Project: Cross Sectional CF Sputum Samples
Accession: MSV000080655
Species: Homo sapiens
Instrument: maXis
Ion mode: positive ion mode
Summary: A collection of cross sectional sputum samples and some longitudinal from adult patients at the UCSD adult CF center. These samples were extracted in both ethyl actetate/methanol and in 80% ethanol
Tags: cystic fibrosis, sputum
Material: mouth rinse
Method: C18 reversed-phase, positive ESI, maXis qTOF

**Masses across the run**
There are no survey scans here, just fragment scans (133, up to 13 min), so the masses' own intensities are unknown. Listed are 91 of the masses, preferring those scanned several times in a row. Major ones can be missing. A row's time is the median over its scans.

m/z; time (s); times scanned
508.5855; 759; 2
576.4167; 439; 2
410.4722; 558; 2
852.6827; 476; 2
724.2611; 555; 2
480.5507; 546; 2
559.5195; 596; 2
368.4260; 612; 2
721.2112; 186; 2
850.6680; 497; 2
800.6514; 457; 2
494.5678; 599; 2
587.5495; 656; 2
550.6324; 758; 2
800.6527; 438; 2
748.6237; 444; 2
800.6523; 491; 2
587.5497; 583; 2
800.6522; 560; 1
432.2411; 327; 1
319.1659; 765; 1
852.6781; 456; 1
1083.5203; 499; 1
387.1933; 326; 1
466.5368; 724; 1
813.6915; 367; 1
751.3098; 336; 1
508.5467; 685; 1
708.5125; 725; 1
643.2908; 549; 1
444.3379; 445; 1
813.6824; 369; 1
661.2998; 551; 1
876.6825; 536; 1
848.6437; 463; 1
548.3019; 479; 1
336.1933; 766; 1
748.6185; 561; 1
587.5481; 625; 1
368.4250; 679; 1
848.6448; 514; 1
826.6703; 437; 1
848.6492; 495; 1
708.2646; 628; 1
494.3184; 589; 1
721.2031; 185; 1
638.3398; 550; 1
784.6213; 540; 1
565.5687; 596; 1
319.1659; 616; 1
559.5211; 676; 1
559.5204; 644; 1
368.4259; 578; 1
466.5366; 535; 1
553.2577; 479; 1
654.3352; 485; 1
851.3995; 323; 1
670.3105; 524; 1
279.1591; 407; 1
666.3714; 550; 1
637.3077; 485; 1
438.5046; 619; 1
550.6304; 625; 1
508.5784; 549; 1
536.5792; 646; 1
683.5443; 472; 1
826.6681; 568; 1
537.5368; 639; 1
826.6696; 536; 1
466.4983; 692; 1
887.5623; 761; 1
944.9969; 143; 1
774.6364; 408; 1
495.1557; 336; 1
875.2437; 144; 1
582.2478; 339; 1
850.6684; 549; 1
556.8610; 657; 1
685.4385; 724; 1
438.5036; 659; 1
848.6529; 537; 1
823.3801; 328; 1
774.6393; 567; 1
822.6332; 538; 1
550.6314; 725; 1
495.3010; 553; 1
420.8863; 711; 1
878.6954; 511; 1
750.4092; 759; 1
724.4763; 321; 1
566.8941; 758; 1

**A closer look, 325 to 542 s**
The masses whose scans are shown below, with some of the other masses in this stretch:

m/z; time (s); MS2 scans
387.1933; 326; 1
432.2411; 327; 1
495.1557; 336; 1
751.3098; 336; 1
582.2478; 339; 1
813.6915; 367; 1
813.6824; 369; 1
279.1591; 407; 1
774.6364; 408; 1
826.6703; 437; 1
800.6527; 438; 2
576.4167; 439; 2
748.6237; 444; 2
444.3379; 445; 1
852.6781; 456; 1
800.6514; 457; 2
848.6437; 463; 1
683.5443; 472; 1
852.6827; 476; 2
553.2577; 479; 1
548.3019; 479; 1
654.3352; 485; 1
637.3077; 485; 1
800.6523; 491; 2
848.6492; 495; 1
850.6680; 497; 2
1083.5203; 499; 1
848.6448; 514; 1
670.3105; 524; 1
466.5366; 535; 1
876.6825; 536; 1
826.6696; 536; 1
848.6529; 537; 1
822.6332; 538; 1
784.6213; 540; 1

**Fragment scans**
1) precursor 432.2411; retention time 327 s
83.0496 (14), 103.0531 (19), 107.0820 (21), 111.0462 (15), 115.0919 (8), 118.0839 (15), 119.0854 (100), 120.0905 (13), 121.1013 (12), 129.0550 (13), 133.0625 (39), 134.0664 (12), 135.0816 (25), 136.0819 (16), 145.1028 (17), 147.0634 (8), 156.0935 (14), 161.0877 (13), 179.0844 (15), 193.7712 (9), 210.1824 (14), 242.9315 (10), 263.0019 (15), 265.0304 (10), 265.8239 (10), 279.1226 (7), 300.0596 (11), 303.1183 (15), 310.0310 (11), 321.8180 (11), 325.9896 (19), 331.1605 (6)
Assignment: Fragments with one fitting formula: 121.1013 C9H13+, 119.0854 C9H11+, 83.0496 C5H7O+.

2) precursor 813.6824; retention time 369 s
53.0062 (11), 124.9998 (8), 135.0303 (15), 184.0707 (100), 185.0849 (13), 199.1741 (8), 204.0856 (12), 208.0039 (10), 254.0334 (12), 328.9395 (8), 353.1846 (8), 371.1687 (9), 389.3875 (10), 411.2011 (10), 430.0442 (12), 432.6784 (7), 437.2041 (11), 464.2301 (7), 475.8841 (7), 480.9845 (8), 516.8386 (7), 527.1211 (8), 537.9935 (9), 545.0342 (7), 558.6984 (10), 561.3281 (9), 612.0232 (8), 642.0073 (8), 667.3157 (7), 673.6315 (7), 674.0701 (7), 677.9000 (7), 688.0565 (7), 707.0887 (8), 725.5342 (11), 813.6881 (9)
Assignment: Tentative composition C47H94N2O6P+.

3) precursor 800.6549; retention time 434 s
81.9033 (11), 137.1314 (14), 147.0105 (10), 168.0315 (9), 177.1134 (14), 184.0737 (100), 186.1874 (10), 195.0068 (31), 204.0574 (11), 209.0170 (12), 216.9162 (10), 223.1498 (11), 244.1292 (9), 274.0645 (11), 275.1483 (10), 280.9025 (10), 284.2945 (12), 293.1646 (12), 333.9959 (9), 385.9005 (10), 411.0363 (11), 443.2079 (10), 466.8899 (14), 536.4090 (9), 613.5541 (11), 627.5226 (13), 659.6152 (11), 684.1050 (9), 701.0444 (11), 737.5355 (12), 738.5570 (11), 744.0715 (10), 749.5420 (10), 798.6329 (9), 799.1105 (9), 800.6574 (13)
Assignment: ether phosphatidylcholine; PC O-38:2; C46H90NO7P; [M+H]+.
Peaks:
- 137.1314 C10H17+
- 184.0737 C5H15NO4P+
- 244.1292 C8H23NO5P+
- 284.2945 C18H38NO+
- 536.4090 C28H59NO6P+
- 800.6574 precursor

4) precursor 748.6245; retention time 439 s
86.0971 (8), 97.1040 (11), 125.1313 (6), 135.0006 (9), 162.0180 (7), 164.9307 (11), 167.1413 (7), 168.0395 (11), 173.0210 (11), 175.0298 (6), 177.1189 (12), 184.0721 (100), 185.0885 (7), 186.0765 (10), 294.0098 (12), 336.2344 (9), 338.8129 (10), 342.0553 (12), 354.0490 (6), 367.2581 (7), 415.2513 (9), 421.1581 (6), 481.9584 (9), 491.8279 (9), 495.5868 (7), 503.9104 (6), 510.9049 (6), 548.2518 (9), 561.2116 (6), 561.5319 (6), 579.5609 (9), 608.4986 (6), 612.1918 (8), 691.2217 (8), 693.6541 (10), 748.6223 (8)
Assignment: Lipid: PC O-34:0 (C42H86NO7P, [M+H]+).
Peaks:
- 86.0971 C5H12N+
- 125.1313 C9H17+
- 173.0210 C3H10O6P+
- 184.0721 C5H15NO4P+
- 367.2581 C18H40O5P+
- 608.4986 C33H71NO6P+
- 748.6223 precursor

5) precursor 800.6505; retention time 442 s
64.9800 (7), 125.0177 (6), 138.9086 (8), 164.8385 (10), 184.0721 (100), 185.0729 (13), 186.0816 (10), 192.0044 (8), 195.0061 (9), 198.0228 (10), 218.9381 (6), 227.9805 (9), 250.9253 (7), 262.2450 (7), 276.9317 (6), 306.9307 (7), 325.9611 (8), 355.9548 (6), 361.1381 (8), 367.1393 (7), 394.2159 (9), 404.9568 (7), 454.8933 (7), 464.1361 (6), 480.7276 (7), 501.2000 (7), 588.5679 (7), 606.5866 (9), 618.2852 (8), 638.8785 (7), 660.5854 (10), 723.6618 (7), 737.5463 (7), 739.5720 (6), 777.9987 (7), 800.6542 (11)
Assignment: Lipid: PC O-38:2 (C46H90NO7P, [M+H]+).
Peaks:
- 184.0721 C5H15NO4P+
- 192.0044 C5H7NO5P+
- 195.0061 C5H8O6P+
- 588.5679 C39H74NO2+
- 800.6542 precursor

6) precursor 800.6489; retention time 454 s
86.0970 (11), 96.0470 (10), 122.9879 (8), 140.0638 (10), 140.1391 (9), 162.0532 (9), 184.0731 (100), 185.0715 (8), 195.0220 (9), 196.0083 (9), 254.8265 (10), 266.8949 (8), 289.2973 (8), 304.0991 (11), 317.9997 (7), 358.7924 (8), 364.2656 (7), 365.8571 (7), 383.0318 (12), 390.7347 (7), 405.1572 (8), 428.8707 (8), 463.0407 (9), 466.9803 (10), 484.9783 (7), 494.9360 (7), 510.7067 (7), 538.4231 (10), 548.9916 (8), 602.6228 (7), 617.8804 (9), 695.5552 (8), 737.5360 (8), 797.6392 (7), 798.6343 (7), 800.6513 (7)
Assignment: ether phosphatidylcholine; PC O-38:2; C46H90NO7P; [M+H]+.
Peaks:
- 86.0970 C5H12N+
- 184.0731 C5H15NO4P+
- 364.2656 C25H34NO+
- 538.4231 C28H61NO6P+
- 602.6228 C41H80NO+
- 800.6513 precursor

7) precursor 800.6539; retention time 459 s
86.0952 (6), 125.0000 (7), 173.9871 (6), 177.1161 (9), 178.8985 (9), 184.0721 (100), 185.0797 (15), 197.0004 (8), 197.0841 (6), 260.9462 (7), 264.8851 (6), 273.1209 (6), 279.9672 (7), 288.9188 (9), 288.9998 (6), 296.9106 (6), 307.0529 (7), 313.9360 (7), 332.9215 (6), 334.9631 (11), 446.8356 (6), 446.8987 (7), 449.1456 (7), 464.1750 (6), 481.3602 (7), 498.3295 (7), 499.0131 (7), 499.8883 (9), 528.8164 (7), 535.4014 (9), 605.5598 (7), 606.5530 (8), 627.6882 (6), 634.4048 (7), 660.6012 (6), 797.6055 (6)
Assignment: Level 3: PC O-38:2 | C46H90NO7P | [M+H]+. Only the total of carbons and double bonds is known.
Peaks:
- 125.0000 C2H6O4P+
- 184.0721 C5H15NO4P+
- 185.0797 C9H13O4+
- 197.0004 C8H6O4P+
- 605.5598 C36H78O4P+
- 660.6012 C39H83NO4P+

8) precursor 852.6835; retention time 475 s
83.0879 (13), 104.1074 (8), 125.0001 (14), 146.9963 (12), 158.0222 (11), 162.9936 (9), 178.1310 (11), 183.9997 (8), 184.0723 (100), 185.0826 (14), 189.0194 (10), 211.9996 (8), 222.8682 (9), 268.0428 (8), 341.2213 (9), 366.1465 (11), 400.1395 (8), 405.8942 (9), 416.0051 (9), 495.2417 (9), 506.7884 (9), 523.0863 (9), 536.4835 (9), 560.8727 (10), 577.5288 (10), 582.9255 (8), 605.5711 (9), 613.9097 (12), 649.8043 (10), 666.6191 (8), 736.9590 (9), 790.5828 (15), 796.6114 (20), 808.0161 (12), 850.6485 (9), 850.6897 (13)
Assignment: [M+H]+ of PC O-42:4, C50H94NO7P (rule-based lipid annotation).
Peaks:
- 104.1074 C5H14NO+
- 125.0001 C2H6O4P+
- 158.0222 C2H9NO5P+
- 183.9997 C3H7NO6P+
- 184.0723 C5H15NO4P+
- 185.0826 C12H11NO+•
- 536.4835 C30H67NO4P+
- 577.5288 C34H74O4P+
- 666.6191 C45H80NO2+

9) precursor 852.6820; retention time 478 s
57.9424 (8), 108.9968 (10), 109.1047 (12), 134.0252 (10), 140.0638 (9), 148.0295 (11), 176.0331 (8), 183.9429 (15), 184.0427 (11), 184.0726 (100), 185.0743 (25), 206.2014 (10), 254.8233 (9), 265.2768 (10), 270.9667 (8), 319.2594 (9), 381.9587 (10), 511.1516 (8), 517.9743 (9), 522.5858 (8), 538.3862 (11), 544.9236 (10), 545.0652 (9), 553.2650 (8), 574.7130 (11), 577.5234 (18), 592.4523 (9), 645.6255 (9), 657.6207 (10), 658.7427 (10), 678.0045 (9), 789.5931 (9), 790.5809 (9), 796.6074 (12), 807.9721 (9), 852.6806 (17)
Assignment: [M+H]+ of PC O-42:4, C50H94NO7P (rule-based lipid annotation).
Peaks:
- 176.0331 C9H6NO3+
- 184.0726 C5H15NO4P+
- 538.3862 C27H57NO7P+
- 592.4523 C35H63NO4P+
- 852.6806 precursor

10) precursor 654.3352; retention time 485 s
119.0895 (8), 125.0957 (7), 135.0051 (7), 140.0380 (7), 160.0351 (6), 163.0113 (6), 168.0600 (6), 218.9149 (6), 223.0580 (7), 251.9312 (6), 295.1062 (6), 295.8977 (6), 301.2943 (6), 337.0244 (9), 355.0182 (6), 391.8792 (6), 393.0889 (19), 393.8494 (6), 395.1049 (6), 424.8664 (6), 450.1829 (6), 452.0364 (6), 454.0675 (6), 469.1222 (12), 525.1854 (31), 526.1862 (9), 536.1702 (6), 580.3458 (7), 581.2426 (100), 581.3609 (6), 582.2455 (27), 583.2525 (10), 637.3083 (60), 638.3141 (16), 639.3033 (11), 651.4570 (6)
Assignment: Losses from the precursor: NH3 to 637.3083.

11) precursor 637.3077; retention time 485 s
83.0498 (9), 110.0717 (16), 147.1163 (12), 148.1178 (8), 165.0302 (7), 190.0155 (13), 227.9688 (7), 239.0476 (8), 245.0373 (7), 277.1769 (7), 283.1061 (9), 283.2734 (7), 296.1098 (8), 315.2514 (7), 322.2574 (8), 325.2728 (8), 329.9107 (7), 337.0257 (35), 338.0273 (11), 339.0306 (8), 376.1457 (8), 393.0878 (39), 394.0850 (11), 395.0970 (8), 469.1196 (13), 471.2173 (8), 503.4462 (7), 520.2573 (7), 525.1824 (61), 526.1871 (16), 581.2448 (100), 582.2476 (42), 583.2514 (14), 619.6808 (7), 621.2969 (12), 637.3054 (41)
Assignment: Losses from the precursor: C4H8 to 581.2448. Fragments with one fitting formula: 147.1163 C11H15+, 83.0498 C5H7O+.

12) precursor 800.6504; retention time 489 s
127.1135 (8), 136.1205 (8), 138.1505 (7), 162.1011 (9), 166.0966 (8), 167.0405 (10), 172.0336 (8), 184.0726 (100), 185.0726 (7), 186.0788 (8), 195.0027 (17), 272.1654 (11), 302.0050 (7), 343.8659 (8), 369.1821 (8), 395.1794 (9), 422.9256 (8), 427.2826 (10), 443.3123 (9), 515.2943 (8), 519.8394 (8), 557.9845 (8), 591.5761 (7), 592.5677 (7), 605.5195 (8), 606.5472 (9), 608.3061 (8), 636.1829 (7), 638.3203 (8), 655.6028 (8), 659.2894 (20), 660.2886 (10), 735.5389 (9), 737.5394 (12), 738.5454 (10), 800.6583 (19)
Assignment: Lipid: PC O-38:2 (C46H90NO7P, [M+H]+). Sum composition; the individual chains are not resolved.
Peaks:
- 184.0726 C5H15NO4P+
- 272.1654 C17H22NO2+
- 369.1821 C19H30O5P+
- 443.3123 C21H48O7P+
- 592.5677 C38H74NO3+
- 606.5472 C38H72NO4+
- 655.6028 C44H79O3+
- 800.6583 precursor

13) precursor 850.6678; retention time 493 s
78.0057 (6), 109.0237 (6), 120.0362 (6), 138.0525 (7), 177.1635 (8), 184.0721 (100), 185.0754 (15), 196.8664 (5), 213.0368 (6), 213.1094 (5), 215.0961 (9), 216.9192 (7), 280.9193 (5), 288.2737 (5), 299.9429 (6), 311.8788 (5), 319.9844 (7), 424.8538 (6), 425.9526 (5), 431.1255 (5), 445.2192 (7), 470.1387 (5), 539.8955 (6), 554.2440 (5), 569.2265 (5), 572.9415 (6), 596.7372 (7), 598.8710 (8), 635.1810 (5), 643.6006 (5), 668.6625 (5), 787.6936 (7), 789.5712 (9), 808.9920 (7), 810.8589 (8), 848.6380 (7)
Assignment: [M+H]+ of PC O-42:5, C50H92NO7P (rule-based lipid annotation).
Peaks:
- 177.1635 C13H21+
- 184.0721 C5H15NO4P+
- 643.6006 C43H79O3+

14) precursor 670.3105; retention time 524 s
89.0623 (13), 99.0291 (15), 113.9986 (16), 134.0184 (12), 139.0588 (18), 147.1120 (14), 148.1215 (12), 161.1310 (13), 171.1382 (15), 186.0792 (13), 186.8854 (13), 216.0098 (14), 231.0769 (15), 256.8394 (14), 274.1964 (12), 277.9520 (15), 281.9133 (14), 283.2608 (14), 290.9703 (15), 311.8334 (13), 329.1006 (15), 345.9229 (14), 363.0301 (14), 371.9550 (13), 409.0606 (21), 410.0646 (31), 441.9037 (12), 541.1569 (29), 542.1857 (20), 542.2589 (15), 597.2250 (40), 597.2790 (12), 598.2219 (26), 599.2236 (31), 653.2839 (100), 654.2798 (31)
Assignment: Losses from the precursor: NH3 to 653.2839. Fragments with one fitting formula: 147.1120 C6H15N2O2+.

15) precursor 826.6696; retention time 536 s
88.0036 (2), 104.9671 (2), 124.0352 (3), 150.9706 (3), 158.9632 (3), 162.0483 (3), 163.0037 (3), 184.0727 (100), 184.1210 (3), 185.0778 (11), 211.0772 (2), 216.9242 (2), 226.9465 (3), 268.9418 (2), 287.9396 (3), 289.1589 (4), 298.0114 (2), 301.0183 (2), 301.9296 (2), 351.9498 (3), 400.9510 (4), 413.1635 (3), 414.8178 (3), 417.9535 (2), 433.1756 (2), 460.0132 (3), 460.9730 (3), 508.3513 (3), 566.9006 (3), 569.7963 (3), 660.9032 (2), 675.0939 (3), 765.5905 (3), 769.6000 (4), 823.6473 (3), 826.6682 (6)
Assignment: Lipid: PC O-40:3 (C48H92NO7P, [M+H]+).
Peaks:
- 184.0727 C5H15NO4P+
- 826.6682 precursor

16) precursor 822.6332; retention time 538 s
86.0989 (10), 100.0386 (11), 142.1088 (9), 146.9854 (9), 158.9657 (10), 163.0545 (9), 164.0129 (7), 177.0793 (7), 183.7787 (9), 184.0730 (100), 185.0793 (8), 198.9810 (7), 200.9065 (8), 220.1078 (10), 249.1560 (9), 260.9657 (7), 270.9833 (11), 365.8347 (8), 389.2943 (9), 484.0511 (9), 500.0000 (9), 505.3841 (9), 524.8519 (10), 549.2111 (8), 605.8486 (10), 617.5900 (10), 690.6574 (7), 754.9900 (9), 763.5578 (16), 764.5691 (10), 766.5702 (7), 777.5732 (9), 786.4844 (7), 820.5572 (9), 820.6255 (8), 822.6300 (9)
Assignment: Likely the lipid PC O-40:5 (C48H88NO7P, [M+H]+).
Peaks:
- 100.0386 C4H6NO2+
- 163.0545 C13H7+
- 184.0730 C5H15NO4P+
- 220.1078 C13H16O3+•
- 766.5702 C44H81NO7P+ loss of C4H8
- 822.6300 precursor

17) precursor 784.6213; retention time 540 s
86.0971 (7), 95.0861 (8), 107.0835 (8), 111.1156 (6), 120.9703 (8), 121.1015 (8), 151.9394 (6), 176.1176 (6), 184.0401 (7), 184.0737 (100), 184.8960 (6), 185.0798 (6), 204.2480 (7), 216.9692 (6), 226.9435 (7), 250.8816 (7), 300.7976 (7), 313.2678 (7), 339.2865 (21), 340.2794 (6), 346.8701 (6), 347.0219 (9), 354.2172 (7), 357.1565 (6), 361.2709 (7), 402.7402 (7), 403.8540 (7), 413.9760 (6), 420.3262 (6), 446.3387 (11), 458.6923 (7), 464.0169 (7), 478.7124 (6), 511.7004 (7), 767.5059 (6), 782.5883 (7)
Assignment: Tentative composition C45H87NO7P+.
Peaks:
- 86.0971 C5H12N+
- 95.0861 C7H11+
- 121.1015 C9H13+
- 184.0401 C11H6NO2+
- 184.0737 C5H15NO4P+
- 354.2172 C19H33NO3P+
- 446.3387 C24H49NO4P+

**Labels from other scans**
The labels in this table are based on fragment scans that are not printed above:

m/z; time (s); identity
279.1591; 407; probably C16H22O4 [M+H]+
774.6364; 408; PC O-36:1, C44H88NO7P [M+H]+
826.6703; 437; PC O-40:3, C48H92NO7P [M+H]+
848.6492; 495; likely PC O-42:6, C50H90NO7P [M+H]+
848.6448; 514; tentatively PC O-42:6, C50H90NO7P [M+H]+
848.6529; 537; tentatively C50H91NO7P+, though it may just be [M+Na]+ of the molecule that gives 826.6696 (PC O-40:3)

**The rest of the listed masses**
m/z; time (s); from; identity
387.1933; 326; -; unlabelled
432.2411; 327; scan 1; unlabelled
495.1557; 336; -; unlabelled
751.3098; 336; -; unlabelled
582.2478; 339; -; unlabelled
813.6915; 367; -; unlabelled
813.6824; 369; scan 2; tentatively C47H94N2O6P+
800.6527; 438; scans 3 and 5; PC O-38:2, C46H90NO7P [M+H]+
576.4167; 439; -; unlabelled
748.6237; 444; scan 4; PC O-34:0, C42H86NO7P [M+H]+
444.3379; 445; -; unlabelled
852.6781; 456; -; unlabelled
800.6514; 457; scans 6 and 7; PC O-38:2, C46H90NO7P [M+H]+
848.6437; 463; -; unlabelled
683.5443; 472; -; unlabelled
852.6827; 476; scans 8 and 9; PC O-42:4, C50H94NO7P [M+H]+
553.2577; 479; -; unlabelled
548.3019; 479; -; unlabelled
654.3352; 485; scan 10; unlabelled
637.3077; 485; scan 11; unlabelled
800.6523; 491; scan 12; PC O-38:2, C46H90NO7P [M+H]+
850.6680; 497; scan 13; PC O-42:5, C50H92NO7P [M+H]+
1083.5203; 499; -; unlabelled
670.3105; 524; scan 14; unlabelled
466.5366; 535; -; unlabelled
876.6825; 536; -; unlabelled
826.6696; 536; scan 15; PC O-40:3, C48H92NO7P [M+H]+
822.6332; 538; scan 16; likely PC O-40:5, C48H88NO7P [M+H]+
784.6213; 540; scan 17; tentatively C45H87NO7P+